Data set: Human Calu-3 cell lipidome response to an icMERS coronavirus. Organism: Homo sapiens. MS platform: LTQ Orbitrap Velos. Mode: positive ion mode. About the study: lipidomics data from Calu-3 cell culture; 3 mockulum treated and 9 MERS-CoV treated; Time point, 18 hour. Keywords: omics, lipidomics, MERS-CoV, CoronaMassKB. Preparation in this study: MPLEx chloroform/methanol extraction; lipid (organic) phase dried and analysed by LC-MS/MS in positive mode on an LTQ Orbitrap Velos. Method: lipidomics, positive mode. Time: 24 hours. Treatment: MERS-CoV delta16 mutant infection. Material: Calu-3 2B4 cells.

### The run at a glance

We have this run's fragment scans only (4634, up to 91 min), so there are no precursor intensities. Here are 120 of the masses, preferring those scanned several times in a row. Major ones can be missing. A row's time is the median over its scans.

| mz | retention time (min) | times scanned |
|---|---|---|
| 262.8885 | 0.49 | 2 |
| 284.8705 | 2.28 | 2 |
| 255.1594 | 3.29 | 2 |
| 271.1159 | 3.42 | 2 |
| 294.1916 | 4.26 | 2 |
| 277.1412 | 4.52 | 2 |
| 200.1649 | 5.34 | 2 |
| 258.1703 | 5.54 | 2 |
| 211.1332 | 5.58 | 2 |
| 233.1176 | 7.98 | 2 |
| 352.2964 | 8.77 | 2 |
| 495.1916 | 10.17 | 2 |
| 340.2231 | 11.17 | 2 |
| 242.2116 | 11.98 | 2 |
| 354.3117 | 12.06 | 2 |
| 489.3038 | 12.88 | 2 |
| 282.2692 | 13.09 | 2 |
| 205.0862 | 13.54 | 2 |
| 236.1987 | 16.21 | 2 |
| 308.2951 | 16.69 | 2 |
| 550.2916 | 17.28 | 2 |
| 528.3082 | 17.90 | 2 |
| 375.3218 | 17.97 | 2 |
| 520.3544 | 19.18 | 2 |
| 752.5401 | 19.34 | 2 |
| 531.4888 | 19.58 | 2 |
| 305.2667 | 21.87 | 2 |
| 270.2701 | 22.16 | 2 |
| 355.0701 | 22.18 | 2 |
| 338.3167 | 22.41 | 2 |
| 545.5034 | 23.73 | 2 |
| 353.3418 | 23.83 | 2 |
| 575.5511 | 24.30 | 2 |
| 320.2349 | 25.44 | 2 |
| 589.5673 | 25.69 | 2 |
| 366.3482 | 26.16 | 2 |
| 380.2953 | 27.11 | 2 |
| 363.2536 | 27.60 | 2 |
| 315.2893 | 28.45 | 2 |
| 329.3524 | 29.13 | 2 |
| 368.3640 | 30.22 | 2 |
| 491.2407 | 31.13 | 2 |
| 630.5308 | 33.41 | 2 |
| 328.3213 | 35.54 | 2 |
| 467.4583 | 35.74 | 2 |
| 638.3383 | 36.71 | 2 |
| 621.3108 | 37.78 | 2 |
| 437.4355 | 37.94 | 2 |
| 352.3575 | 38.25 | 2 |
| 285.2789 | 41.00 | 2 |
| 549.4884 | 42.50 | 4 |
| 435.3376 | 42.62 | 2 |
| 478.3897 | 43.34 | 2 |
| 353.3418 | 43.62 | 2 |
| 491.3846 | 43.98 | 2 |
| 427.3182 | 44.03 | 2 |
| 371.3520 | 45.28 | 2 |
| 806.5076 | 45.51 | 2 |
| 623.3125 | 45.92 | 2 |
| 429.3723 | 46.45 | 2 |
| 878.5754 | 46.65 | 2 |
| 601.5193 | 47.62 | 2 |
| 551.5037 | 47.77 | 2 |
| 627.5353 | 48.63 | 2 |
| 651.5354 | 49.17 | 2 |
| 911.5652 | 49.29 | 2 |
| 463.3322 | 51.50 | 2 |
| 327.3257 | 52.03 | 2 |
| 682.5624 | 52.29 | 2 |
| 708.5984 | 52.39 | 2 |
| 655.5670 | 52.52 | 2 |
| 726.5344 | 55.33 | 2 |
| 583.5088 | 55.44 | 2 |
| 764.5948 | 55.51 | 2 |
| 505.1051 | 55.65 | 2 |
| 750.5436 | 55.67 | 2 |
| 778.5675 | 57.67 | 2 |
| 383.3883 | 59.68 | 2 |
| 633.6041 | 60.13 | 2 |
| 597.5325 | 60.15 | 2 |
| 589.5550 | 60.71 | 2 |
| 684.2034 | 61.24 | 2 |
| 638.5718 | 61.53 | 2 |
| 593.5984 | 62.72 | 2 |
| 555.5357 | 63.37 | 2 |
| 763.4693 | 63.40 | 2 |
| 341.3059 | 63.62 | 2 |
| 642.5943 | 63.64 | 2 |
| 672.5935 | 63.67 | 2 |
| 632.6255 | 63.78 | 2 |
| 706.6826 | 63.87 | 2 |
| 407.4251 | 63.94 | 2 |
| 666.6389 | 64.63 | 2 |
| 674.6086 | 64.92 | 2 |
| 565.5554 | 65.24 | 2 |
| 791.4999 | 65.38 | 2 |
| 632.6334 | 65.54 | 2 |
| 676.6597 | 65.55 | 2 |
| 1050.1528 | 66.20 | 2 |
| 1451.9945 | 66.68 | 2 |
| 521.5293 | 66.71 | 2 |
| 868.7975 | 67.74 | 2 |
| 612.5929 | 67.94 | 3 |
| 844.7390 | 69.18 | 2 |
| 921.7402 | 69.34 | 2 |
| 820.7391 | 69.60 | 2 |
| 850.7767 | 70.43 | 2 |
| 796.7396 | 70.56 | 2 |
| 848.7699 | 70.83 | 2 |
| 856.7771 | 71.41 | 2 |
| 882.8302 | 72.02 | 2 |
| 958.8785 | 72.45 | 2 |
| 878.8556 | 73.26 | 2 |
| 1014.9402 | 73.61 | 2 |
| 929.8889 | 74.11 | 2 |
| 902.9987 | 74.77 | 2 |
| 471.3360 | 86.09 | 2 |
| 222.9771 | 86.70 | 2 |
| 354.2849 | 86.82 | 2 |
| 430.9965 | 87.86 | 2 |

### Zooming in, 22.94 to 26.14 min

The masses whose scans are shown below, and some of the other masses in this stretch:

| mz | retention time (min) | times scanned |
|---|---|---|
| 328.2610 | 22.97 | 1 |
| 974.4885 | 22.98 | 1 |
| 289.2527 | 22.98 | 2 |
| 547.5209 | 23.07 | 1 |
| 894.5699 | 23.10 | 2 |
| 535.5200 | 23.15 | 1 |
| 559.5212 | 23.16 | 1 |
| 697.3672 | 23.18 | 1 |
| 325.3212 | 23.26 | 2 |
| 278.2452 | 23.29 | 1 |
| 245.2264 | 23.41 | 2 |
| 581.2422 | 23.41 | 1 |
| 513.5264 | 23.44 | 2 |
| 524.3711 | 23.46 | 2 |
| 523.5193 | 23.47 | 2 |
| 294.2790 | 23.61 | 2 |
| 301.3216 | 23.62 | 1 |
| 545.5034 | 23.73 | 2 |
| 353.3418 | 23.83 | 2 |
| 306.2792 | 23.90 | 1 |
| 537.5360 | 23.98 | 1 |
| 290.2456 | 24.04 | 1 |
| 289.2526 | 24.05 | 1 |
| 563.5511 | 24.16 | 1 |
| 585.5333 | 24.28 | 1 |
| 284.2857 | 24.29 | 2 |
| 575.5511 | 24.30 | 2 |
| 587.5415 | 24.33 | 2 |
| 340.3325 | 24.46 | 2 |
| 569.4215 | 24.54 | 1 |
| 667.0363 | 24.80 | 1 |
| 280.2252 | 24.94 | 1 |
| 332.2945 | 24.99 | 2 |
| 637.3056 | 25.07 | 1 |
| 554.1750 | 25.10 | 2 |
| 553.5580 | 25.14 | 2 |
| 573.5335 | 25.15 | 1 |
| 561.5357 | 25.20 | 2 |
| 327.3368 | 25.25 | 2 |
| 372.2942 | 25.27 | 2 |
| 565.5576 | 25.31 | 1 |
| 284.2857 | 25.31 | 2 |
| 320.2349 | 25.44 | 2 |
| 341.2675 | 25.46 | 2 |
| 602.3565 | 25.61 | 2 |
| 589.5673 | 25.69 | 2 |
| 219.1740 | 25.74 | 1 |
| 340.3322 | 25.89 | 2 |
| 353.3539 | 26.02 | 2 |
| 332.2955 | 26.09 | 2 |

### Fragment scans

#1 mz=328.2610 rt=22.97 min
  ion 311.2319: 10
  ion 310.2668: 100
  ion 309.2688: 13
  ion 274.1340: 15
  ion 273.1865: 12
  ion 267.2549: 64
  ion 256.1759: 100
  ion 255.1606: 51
Composition C20H35NNaO+; not identified further. This ion alone may not settle the call.

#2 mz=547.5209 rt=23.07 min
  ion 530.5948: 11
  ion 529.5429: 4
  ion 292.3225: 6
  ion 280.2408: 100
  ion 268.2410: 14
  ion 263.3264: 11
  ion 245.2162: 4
Tentative formulas, best first: C35H67N2O2+, score 0.28. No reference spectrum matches.

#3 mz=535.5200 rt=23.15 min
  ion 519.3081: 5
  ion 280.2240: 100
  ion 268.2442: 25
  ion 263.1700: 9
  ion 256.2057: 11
Ion formula probably C34H67N2O2+. This ion alone may not settle the call. Much of the strong signal is not assigned to this ion.

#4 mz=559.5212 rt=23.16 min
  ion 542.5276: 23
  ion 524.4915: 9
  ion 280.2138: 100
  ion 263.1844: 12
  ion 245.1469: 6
Ion formula probably C36H67N2O2+. This scan alone may not settle the call.
Peaks: 280.2138: C16H28N2O2+•

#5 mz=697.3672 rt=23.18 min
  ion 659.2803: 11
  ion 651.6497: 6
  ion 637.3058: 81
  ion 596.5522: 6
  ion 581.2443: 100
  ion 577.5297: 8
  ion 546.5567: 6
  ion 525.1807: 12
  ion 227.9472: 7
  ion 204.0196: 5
Tentative formulas, best first: C32H57O16+, score 0.08. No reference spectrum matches.

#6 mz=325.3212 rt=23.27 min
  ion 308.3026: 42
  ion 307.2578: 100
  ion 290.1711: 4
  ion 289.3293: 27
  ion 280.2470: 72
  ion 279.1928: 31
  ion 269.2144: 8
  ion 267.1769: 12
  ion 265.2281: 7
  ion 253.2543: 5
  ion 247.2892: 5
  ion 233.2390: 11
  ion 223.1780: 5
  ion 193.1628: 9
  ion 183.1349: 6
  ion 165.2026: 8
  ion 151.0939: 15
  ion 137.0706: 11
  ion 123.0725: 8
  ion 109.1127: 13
Ion formula probably C20H41N2O+. This scan alone may not settle the call. Much of the strong signal is not assigned to this ion.

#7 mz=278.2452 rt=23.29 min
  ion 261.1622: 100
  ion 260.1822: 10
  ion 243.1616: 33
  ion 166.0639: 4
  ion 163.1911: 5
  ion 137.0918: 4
Ion formula probably C16H33NNaO+. This ion alone may not settle the call. Much of the strong signal is not assigned to this ion.

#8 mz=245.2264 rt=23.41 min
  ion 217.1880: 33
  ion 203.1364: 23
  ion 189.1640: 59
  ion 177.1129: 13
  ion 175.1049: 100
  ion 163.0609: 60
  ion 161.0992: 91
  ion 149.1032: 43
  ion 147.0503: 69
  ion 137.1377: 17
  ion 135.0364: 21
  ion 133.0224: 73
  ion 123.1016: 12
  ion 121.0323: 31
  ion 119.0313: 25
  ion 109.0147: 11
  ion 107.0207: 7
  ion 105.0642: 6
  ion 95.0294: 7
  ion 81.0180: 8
Composition C18H29+; not identified further. This scan alone may not settle the call. Much of the strong signal is not assigned to this ion.

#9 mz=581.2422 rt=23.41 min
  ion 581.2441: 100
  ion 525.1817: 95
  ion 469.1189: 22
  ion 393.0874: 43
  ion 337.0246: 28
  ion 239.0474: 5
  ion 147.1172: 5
Losses from the precursor: C4H8 to 525.1817. Fragments with one fitting formula: 147.1172 C11H15+. Tentative formulas, best first: C23H42NaO15+, score 0.38; C29H43O8P2+, score 0.11. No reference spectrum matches.

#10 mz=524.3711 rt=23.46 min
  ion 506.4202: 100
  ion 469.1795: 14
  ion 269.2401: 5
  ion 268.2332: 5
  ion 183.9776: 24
Composition C26H55NO7P+; not identified further. Much of the strong signal is not assigned to this ion.

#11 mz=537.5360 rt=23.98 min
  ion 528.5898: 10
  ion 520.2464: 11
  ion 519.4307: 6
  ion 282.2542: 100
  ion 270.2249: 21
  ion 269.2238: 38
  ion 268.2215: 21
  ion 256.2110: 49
Ion formula probably C34H69N2O2+. This scan alone may not settle the call.

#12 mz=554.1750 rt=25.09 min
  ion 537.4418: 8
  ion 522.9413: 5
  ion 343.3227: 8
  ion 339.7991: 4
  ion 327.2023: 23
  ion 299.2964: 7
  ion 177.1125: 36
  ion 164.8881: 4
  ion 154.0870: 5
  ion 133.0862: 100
Fragments with one fitting formula: 154.0870 C8H12NO2+, 133.0862 C6H13O3+. Formula: undetermined. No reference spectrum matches.

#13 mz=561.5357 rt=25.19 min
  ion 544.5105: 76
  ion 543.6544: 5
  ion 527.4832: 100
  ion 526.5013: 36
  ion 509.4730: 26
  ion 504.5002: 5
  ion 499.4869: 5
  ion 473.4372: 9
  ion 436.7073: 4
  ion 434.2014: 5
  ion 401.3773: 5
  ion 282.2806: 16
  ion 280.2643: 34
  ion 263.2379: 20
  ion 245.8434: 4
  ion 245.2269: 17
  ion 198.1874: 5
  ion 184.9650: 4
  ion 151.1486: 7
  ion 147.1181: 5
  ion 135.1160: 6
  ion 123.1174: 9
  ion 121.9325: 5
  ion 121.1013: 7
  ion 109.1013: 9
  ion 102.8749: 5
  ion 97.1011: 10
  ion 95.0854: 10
Ion C36H69N2O2+, likely [M+H]+ of C36H68N2O2; structure open.
Peaks: 95.0854: C7H11+; 97.1011: C7H13+; 109.1013: C8H13+; 121.1013: C9H13+; 123.1174: C9H15+; 151.1486: C11H19+; 245.2269: C18H29+; 263.2379: C18H31O+; 280.2643: C18H34NO+; 282.2806: C18H36NO+; 401.3773: C28H49O+; 473.4372: C32H57O2+; 499.4869: C35H63O+; 526.5013: C36H64NO+; 544.5105: C36H66NO2+

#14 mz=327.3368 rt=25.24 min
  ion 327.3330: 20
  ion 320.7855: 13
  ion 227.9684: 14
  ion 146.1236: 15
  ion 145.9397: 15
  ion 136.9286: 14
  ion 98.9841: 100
Composition C20H43N2O+; not identified further. This scan alone may not settle the call.

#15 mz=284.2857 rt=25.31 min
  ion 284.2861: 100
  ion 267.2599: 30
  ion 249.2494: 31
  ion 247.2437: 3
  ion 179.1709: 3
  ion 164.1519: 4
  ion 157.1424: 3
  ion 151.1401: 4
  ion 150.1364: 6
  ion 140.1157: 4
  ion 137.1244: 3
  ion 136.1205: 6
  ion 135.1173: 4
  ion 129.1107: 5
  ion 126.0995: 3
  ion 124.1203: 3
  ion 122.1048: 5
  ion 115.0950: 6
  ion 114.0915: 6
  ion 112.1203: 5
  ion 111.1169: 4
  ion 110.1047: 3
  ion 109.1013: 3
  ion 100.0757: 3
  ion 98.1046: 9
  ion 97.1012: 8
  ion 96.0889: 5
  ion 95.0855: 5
Losses from the precursor: NH3 to 267.2599, H2O + NH3 to 249.2494. Formula: undetermined. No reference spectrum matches.

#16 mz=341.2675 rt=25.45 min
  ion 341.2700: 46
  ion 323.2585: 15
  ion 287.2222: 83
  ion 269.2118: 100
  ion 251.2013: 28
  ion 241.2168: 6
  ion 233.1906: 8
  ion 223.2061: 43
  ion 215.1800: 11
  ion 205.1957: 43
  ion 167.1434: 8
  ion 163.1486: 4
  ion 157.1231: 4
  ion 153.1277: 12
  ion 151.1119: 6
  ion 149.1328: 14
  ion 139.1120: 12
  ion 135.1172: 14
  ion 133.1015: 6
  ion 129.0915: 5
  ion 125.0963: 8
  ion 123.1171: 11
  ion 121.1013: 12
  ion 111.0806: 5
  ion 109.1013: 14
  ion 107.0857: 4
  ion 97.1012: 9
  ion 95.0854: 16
Tentative formulas, best first: C20H37O4+, score 0.88. The first would be C20H36O4 as [M+H]+. Under C20H37O4+: assigned product ions: 323.2585 C20H35O3+, 287.2222 C16H31O4+, 269.2118 C16H29O3+, 251.2013 C16H27O2+, 241.2168 C15H29O2+, 223.2061 C15H27O+, 205.1957 C15H25+, 167.1434 C11H19O+, 163.1486 C12H19+, 157.1231 C9H17O2+, 153.1277 C10H17O+, 151.1119 C10H15O+, 149.1328 C11H17+, 139.1120 C9H15O+, 135.1172 C10H15+, 133.1015 C10H13+, 129.0915 C7H13O2+, 125.0963 C8H13O+, 123.1171 C9H15+, 121.1013 C9H13+, 111.0806 C7H11O+, 109.1013 C8H13+, 107.0857 C8H11+, 97.1012 C7H13+, 95.0854 C7H11+. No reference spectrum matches.

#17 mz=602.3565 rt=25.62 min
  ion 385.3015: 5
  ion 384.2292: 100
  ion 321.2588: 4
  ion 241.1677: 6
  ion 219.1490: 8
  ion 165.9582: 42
[M+Na]+ of C34H49N3O5, probably Cn1c(=O)n(Cc2cc(C(C)(C)C)c(O)c(C(C)(C)C)c2)c(=O)n(Cc2cc(C(C)(C)C)c(O)c(C(C)(C)C)c2)c1=O. Class: Benzene and substituted derivatives. This scan alone may not settle the call.
Peaks: 219.1490: C13H19N2O+; 241.1677: C14H22N2Na+; 321.2588: C24H33+
Candidates for C34H49N3O5 [M+Na]+, with the chance of each: Cn1c(=O)n(Cc2cc(C(C)(C)C)c(O)c(C(C)(C)C)c2)c(=O)n(Cc2cc(C(C)(C)C)c(O)c(C(C)(C)C)c2)c1=O: 73%; not listed: 27%

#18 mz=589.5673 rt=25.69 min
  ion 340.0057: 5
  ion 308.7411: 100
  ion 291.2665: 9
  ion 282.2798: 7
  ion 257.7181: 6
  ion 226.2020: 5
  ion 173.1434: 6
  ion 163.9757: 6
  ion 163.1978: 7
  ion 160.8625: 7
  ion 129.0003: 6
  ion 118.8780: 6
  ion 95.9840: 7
Ion formula probably C38H73N2O2+. This scan alone may not settle the call. Much of the strong signal is not assigned to this ion.

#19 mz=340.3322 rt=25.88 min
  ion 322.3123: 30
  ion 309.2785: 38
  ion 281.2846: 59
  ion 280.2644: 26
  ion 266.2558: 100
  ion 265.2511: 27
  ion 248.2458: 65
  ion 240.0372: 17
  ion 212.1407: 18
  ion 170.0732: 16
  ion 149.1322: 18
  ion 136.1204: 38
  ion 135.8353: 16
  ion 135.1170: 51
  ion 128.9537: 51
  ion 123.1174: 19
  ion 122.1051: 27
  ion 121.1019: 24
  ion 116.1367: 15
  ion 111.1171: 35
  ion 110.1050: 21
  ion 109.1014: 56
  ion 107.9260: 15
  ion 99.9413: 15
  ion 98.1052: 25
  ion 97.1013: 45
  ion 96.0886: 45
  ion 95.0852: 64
Fragments with one fitting formula: 135.1170 C10H15+, 123.1174 C9H15+, 121.1019 C9H13+, 111.1171 C8H15+, 109.1014 C8H13+, 97.1013 C7H13+, 95.0852 C7H11+. Formula: undetermined. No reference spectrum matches.

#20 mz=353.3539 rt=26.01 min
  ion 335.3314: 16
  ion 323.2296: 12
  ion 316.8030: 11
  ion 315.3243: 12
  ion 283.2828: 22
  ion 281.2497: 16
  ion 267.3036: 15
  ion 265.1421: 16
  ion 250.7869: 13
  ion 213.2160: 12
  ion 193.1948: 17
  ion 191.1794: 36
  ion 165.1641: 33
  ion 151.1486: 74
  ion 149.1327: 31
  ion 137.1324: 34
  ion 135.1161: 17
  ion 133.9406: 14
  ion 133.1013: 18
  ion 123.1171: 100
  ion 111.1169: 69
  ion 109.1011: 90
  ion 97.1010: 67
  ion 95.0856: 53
Ion formula probably C22H45N2O+. This scan alone may not settle the call.
Peaks: 95.0856: C7H11+; 97.1010: C7H13+; 109.1011: C8H13+; 111.1169: C8H15+; 123.1171: C9H15+; 133.1013: C10H13+; 135.1161: C10H15+; 137.1324: C10H17+; 149.1327: C11H17+; 151.1486: C11H19+; 165.1641: C12H21+; 191.1794: C14H23+; 193.1948: C14H25+

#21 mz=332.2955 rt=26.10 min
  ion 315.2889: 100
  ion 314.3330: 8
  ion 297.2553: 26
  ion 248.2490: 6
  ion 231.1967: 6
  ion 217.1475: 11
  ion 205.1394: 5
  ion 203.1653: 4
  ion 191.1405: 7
Ion formula probably C22H38NO+. This scan alone may not settle the call.

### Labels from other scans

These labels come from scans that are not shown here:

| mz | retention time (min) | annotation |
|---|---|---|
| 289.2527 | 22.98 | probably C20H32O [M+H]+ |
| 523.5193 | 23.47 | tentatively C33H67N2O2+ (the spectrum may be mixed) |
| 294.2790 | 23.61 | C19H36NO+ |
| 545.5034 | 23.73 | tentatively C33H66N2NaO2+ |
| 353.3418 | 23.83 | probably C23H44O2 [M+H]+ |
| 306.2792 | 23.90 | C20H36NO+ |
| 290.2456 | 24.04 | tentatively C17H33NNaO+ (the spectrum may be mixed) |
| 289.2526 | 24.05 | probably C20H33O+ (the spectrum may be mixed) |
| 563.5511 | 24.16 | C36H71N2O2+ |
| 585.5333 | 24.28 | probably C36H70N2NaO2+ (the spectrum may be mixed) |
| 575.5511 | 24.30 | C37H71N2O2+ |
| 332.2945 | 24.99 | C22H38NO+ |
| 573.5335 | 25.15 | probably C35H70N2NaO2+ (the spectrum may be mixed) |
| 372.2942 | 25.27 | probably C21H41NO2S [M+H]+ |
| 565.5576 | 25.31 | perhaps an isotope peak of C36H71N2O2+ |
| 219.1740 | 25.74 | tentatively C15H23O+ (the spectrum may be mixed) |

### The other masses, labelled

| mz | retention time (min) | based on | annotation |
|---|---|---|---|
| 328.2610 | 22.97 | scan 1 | probably C20H35NNaO+ |
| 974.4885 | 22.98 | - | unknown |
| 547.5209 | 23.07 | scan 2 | unknown |
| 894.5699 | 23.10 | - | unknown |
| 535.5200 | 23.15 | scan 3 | tentatively C34H67N2O2+ (the spectrum may be mixed) |
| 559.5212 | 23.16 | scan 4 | tentatively C36H67N2O2+ |
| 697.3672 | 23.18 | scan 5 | unknown |
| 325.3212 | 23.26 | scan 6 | tentatively C20H41N2O+ (the spectrum may be mixed) |
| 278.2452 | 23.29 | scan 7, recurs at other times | tentatively C16H33NNaO+ (the spectrum may be mixed) (perhaps background, or a peak's tail) |
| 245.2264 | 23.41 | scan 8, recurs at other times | probably C18H29+ (the spectrum may be mixed) (perhaps background, or a peak's tail) |
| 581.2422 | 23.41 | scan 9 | unknown |
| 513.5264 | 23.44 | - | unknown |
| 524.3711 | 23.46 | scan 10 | probably C26H55NO7P+ (the spectrum may be mixed) |
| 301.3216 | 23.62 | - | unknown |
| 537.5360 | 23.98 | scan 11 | tentatively C34H69N2O2+ |
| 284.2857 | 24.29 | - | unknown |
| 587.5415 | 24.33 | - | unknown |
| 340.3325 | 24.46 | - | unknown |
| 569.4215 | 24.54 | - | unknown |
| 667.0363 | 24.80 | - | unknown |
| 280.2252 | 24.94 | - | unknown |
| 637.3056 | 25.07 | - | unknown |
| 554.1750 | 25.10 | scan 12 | unknown |
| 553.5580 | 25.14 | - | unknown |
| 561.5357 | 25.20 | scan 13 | probably C36H68N2O2 [M+H]+ |
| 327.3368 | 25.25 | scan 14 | probably C20H43N2O+ |
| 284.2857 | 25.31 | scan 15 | unknown |
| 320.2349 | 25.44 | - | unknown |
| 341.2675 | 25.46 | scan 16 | unknown |
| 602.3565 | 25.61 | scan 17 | likely Cn1c(=O)n(Cc2cc(C(C)(C)C)c(O)c(C(C)(C)C)c2)c(=O)n(Cc2cc(C(C)(C)C)c(O)c(C(C)(C)C)c2)c1=O, C34H49N3O5 [M+Na]+, usually a lab contaminant |
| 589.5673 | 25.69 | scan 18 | tentatively C38H73N2O2+ (the spectrum may be mixed) |
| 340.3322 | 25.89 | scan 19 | unknown |
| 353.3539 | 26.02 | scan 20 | tentatively C22H45N2O+ |
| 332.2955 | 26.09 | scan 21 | tentatively C22H38NO+ |